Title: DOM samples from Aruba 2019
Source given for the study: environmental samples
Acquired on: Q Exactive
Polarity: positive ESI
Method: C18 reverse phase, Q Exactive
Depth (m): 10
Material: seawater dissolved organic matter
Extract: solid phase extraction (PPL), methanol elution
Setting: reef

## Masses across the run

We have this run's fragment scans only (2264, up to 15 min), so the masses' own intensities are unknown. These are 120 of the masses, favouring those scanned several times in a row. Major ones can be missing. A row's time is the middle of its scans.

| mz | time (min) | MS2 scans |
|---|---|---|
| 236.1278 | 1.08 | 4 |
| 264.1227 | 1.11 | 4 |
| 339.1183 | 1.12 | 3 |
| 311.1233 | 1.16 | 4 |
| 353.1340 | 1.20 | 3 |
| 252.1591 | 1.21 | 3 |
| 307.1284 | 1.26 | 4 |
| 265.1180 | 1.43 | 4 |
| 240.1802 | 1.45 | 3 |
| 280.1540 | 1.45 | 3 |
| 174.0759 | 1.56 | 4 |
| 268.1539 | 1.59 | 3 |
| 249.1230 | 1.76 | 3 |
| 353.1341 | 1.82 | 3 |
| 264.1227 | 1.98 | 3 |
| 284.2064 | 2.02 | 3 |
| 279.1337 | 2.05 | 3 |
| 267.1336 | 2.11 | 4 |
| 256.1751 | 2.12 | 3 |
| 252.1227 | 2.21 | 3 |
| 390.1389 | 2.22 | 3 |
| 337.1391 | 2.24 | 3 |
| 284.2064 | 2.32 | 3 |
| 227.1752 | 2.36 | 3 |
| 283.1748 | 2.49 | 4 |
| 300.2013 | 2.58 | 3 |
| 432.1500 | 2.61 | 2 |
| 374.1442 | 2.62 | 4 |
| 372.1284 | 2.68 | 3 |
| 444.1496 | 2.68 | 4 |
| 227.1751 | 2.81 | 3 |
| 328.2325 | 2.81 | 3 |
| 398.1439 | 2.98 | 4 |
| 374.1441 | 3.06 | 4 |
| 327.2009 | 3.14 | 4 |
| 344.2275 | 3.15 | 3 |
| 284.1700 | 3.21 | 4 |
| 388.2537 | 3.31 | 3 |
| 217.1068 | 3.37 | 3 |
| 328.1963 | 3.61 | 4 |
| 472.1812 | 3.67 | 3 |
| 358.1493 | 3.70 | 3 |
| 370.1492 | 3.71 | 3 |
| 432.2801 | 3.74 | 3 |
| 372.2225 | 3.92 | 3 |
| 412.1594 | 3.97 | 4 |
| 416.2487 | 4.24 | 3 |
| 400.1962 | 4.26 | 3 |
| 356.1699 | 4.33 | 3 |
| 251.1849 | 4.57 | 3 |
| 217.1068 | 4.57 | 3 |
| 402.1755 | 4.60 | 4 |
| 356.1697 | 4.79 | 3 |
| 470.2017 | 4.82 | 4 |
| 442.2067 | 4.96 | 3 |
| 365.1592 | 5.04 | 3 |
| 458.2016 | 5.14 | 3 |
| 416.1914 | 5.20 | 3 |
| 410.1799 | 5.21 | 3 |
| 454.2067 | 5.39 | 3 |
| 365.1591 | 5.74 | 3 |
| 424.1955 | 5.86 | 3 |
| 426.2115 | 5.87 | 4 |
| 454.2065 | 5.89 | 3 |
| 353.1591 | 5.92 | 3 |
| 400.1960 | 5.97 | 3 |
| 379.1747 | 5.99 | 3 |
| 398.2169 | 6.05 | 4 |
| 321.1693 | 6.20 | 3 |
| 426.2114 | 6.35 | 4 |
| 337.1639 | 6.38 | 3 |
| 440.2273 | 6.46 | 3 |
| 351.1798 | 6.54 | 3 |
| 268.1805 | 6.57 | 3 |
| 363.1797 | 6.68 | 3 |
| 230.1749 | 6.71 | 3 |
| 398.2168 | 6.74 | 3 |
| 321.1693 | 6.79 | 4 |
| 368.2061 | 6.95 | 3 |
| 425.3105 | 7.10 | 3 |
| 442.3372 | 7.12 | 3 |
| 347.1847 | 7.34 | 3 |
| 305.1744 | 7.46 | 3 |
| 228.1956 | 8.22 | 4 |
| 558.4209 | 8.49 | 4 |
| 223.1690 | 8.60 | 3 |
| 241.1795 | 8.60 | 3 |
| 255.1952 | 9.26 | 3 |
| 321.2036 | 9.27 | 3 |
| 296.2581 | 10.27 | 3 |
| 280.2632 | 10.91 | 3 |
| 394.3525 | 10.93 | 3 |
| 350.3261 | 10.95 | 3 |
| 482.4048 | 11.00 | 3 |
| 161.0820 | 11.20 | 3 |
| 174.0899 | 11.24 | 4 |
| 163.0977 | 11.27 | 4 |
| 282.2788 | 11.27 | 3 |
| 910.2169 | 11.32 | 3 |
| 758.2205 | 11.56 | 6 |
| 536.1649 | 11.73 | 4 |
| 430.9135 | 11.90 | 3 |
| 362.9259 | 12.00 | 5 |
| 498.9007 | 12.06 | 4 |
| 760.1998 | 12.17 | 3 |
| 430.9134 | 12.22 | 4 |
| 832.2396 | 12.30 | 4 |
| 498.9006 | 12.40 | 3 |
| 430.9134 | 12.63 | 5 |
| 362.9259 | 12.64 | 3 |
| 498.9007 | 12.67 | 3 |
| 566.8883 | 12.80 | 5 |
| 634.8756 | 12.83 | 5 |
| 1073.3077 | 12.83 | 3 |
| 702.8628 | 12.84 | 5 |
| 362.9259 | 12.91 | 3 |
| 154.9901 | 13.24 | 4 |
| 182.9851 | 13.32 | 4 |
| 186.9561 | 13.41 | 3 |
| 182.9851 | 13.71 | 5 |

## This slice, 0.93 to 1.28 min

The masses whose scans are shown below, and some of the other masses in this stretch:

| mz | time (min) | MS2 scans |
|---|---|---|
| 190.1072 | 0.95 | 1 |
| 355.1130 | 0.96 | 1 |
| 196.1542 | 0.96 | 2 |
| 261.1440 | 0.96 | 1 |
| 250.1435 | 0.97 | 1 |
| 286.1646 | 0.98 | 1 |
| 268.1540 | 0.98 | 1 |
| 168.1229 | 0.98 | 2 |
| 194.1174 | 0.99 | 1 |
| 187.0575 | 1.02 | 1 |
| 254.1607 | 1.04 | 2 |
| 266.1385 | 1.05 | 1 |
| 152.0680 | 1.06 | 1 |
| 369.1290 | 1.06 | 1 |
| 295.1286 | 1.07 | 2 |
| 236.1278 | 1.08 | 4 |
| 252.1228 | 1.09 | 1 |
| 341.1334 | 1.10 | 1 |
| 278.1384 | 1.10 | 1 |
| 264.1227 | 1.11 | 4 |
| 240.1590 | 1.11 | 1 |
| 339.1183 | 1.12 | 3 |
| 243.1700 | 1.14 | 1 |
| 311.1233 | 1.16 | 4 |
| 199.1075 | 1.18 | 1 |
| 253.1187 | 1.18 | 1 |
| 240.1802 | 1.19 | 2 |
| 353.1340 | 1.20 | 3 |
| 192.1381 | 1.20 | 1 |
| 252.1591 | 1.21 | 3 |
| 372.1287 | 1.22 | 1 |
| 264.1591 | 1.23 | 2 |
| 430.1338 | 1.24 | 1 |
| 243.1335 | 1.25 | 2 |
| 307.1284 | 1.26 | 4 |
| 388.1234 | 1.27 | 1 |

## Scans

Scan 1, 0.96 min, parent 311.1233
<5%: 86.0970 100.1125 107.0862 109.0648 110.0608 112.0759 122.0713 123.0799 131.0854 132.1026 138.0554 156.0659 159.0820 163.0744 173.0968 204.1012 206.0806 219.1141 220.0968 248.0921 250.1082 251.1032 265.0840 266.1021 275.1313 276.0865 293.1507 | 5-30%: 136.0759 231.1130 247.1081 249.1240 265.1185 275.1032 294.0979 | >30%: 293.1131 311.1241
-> Fragments: 293.1131 C14H17N2O5+, 275.1032 C14H15N2O4+, 265.1185 C13H17N2O4+. C14H19N2O6+; most likely C14H18N2O6 as [M+H]+. No structure assigned.

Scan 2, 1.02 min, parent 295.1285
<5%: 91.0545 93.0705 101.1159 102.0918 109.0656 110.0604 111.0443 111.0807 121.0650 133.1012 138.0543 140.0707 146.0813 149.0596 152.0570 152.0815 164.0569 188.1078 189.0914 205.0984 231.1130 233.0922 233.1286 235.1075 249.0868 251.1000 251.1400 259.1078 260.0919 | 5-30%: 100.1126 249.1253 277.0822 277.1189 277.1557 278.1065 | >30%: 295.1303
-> Precursor loses H2O to 277.1189, 2 H2O to 259.1078, C2H4O2 to 235.1075, CH2O2 + H2O to 231.1130. Fragments: 277.1189 C14H17N2O4+, 233.0922 C12H13N2O3+, 231.1130 C13H15N2O2+, 100.1126 C6H14N+. C14H19N2O5+; most likely C14H18N2O5 as [M+H]+. No structure assigned.

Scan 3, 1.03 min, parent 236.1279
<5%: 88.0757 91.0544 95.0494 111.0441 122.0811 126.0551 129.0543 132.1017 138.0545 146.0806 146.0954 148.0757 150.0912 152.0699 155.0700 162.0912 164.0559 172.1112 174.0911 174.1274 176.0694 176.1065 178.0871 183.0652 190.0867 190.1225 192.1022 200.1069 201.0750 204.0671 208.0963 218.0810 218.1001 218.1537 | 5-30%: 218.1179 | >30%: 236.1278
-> Precursor loses H2O to 218.1179, CH2O2 to 190.1225, C2H6O to 190.0867, C2H4O2 to 176.1065. Fragments: 218.1179 C13H16NO2+, 200.1069 C13H14NO+, 192.1022 C11H14NO2+, 190.1225 C12H16NO+, 190.0867 C11H12NO2+, 176.1065 C11H14NO+. C13H18NO3+; most likely C13H17NO3 as [M+H]+. No structure assigned.

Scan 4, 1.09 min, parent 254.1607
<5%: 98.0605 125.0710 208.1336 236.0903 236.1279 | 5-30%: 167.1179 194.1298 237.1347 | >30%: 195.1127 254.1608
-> Assigned ions: 195.1127 C10H15N2O2+, 194.1298 C10H16N3O+, 167.1179 C9H15N2O+. [M+H]+ of C11H19N5O2; a weak lead is Verpacamide A, NC(N)=NCCCC1NC(=O)C2CCCN2C1=O or something close to it. Likely class: Carboxylic acids and derivatives.

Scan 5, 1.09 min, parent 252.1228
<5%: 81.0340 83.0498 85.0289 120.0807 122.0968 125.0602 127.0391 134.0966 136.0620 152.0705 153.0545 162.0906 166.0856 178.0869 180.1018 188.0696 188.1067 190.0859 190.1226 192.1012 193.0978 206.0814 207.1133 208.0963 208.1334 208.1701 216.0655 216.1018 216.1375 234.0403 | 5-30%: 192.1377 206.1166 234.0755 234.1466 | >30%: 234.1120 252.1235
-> Peaks explained: 234.1120 C13H16NO3+, 208.1334 C12H18NO2+, 206.0814 C11H12NO3+. C13H18NO4+; most likely C13H17NO4 as [M+H]+. No structure assigned.

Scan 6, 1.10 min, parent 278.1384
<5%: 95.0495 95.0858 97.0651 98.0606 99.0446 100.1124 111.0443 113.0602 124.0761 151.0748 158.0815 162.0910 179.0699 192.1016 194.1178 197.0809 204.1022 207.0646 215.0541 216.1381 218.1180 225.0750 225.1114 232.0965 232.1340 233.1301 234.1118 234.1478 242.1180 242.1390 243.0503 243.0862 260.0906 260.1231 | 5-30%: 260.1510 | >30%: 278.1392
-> Precursor loses 2 H2O to 242.1180, CH2O2 to 232.1340, C2H6O to 232.0965, C2H4O2 to 218.1180. Assigned product ions: 232.1340 C14H18NO2+, 232.0965 C13H14NO3+, 218.1180 C13H16NO2+, 179.0699 C10H11O3+, 158.0815 C7H12NO3+, 100.1124 C6H14N+. Composition C15H20NO4+; not identified further.

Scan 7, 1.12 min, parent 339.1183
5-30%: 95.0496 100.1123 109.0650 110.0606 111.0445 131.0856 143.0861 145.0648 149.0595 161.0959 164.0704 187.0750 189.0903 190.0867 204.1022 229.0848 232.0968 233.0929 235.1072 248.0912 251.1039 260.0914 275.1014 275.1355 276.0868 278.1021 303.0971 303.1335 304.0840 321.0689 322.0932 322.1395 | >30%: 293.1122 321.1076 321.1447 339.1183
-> Precursor loses NH3 to 322.0932, H2O to 321.1076, 2 H2O to 303.0971. Fragments: 322.0932 C15H16NO7+, 321.1076 C15H17N2O6+, 303.0971 C15H15N2O5+, 232.0968 C13H14NO3+, 111.0445 C6H7O2+, 100.1123 C6H14N+. C15H19N2O7+; most likely C15H18N2O7 as [M+H]+. No structure assigned.

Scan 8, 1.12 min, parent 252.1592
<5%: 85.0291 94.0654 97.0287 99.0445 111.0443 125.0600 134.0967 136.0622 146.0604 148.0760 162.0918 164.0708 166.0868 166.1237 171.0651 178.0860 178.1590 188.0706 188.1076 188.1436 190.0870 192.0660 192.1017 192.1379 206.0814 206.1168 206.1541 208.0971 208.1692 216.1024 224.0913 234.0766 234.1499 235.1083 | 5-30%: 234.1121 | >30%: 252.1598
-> Precursor loses C2H6O to 206.1168, C2H4O2 to 192.1379. Fragment formulas: 234.1499 C14H20NO2+, 192.1379 C12H18NO+, 192.1017 C11H14NO2+. Best ion formula, uncertain: C14H22NO3+.

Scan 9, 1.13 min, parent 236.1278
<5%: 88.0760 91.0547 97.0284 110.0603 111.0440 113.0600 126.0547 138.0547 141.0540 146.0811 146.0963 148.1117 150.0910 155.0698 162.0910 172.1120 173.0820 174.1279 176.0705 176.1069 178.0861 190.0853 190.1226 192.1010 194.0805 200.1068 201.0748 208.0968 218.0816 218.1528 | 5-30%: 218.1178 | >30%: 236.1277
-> Precursor loses H2O to 218.1178, CH2O2 to 190.1226, C2H6O to 190.0853, C2H4O2 to 176.1069. Peaks explained: 218.1178 C13H16NO2+, 190.1226 C12H16NO+, 176.1069 C11H14NO+, 162.0910 C10H12NO+, 146.0811 C6H12NO3+, 88.0760 C4H10NO+. C13H18NO3+; most likely C13H17NO3 as [M+H]+. No structure assigned.

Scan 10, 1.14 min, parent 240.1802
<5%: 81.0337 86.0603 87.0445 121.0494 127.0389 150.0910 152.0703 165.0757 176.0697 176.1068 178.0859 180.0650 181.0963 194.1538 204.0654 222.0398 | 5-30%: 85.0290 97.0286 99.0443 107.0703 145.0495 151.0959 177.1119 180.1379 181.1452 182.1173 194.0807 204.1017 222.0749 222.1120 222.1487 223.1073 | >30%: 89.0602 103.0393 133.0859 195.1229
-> Precursor loses C2H7N to 195.1229. Fragment formulas: 195.1229 C8H19O5+, 103.0393 C4H7O3+, 89.0602 C4H9O2+. C10H26NO5+; most likely C10H22O5 as [M+NH4]+. No structure assigned.
Candidates for C10H22O5 [M+NH4]+, with the chance of each:
- 0.43 3,6,9,12-Tetraoxatetradecan-1-ol, CCOCCOCCOCCOCCO
- 0.57 other

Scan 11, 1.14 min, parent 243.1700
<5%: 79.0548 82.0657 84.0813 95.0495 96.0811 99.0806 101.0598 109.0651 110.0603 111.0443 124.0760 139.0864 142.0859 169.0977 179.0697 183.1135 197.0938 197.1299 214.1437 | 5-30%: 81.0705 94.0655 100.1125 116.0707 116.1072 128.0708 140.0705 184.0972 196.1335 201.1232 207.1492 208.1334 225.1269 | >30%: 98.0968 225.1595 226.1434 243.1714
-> Fragment formulas: 226.1434 C12H20NO3+, 225.1595 C12H21N2O2+, 98.0968 C6H12N+, 81.0705 C6H9+. Composition C12H23N2O3+; not identified further.

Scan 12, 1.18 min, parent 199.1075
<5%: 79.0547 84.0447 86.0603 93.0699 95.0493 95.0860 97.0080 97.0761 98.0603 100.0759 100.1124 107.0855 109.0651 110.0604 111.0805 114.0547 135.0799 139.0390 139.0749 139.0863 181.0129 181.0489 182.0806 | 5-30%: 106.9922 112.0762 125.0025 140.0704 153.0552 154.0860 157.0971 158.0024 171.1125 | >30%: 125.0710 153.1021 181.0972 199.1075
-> Assigned product ions: 181.0972 C9H13N2O2+, 153.1021 C8H13N2O+. Composition C9H15N2O3+; not identified further.

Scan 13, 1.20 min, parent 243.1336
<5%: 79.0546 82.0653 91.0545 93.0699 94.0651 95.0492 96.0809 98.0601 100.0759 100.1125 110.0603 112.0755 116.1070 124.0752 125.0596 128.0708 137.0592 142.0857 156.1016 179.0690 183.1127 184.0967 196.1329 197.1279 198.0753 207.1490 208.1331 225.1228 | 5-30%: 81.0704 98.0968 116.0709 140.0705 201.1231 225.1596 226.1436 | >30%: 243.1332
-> Precursor loses H2O to 225.1228, C2H2O to 201.1231. Best ion formula, uncertain: C11H19N2O4+.

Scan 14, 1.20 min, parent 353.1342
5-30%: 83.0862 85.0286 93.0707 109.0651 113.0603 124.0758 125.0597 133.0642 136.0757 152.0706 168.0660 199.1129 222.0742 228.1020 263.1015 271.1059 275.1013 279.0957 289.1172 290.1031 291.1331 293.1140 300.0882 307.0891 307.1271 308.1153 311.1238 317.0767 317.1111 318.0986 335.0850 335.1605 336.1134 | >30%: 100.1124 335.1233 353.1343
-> Precursor loses H2O to 335.1233, H2O + NH3 to 318.0986, C2H2O to 311.1238, C2H4O2 to 293.1140. Best ion formula, uncertain: C16H21N2O7+. This scan alone may not settle the call.

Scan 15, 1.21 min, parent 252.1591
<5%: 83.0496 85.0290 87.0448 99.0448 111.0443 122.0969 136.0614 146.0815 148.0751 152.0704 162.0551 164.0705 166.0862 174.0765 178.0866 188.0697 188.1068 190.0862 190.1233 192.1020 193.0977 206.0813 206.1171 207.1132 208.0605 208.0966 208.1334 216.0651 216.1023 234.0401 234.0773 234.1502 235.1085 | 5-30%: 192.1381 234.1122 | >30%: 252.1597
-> Precursor loses C2H6O to 206.1171, C2H4O2 to 192.1381. Fragment formulas: 206.1171 C12H16NO2+, 192.1381 C12H18NO+, 190.0862 C11H12NO2+. Best ion formula, uncertain: C14H22NO3+.

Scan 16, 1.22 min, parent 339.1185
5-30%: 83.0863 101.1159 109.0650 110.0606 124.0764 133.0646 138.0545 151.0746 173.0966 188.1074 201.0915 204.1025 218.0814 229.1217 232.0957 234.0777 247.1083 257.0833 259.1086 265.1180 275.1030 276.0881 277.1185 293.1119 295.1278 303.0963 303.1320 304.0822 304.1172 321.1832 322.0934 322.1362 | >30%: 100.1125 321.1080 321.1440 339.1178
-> Precursor loses NH3 to 322.0934, H2O to 321.1080, H2O + NH3 to 304.0822, CH2O2 + H2O to 275.1030. Assigned ions: 321.1080 C15H17N2O6+, 100.1125 C6H14N+. C15H19N2O7+; most likely C15H18N2O7 as [M+H]+. No structure assigned.
Candidates for C15H18N2O7 [M+H]+, with the chance of each:
- 0.13 O=C(O)C1=NC(C(=O)O)CC(C=CN2CC(O)CCC2C(=O)O)=C1 (in silico)
- 0.87 other

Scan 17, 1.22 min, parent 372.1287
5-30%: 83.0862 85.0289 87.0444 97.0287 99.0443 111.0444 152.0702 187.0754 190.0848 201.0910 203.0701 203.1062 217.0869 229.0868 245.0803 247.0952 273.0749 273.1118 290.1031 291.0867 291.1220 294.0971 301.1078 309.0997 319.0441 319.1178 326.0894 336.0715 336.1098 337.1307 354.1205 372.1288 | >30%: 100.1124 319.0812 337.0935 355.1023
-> Fragments: 355.1023 C16H19O9+, 319.0812 C16H15O7+, 291.0867 C15H15O6+, 245.0803 C14H13O4+, 111.0444 C6H7O2+, 100.1124 C6H14N+. Composition C16H22NO9+; not identified further.

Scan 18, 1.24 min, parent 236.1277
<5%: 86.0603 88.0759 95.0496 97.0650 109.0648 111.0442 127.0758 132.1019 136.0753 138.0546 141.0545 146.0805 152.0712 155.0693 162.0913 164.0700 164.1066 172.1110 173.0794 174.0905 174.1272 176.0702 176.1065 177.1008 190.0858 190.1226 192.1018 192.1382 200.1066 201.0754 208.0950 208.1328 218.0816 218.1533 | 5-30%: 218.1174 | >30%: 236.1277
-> Assigned ions: 218.1174 C13H16NO2+, 192.1018 C11H14NO2+, 190.1226 C12H16NO+, 190.0858 C11H12NO2+, 176.1065 C11H14NO+, 162.0913 C10H12NO+. Composition C13H18NO3+; not identified further.

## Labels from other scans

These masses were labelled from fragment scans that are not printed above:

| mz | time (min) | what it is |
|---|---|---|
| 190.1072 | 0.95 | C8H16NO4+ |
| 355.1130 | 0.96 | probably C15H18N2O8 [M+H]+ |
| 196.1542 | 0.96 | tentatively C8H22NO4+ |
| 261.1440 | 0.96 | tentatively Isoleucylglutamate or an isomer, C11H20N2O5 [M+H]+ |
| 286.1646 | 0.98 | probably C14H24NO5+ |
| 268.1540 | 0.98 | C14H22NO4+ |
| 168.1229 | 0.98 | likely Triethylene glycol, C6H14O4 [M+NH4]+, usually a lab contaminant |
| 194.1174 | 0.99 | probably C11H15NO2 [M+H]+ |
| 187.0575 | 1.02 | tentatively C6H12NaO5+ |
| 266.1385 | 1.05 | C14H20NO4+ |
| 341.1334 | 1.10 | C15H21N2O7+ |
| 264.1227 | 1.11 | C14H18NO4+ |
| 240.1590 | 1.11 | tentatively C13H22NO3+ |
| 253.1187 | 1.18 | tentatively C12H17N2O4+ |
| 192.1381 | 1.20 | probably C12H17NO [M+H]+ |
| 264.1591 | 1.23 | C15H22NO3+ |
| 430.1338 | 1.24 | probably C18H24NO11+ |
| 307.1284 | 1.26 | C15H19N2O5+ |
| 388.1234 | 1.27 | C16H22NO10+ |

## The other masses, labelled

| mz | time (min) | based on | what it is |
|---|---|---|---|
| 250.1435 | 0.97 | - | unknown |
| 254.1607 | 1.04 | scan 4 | tentatively Verpacamide A or an isomer, C11H19N5O2 [M+H]+ |
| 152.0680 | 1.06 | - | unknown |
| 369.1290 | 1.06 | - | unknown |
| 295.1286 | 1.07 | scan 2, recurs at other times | probably C14H18N2O5 [M+H]+ (perhaps background, or a peak's tail) |
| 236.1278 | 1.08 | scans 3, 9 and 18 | probably C13H17NO3 [M+H]+ |
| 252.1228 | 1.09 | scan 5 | probably C13H17NO4 [M+H]+ |
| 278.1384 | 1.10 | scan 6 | C15H20NO4+ |
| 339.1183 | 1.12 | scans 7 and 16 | probably C15H18N2O7 [M+H]+ |
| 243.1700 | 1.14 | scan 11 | C12H23N2O3+ |
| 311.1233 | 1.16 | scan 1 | probably C14H18N2O6 [M+H]+ |
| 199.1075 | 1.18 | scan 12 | C9H15N2O3+ |
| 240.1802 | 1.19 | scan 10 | probably C10H22O5 [M+NH4]+ |
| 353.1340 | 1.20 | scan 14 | tentatively C16H21N2O7+ |
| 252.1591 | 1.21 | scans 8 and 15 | tentatively C14H22NO3+ |
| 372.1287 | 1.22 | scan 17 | C16H22NO9+ |
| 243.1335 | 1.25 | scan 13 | tentatively C11H19N2O4+ |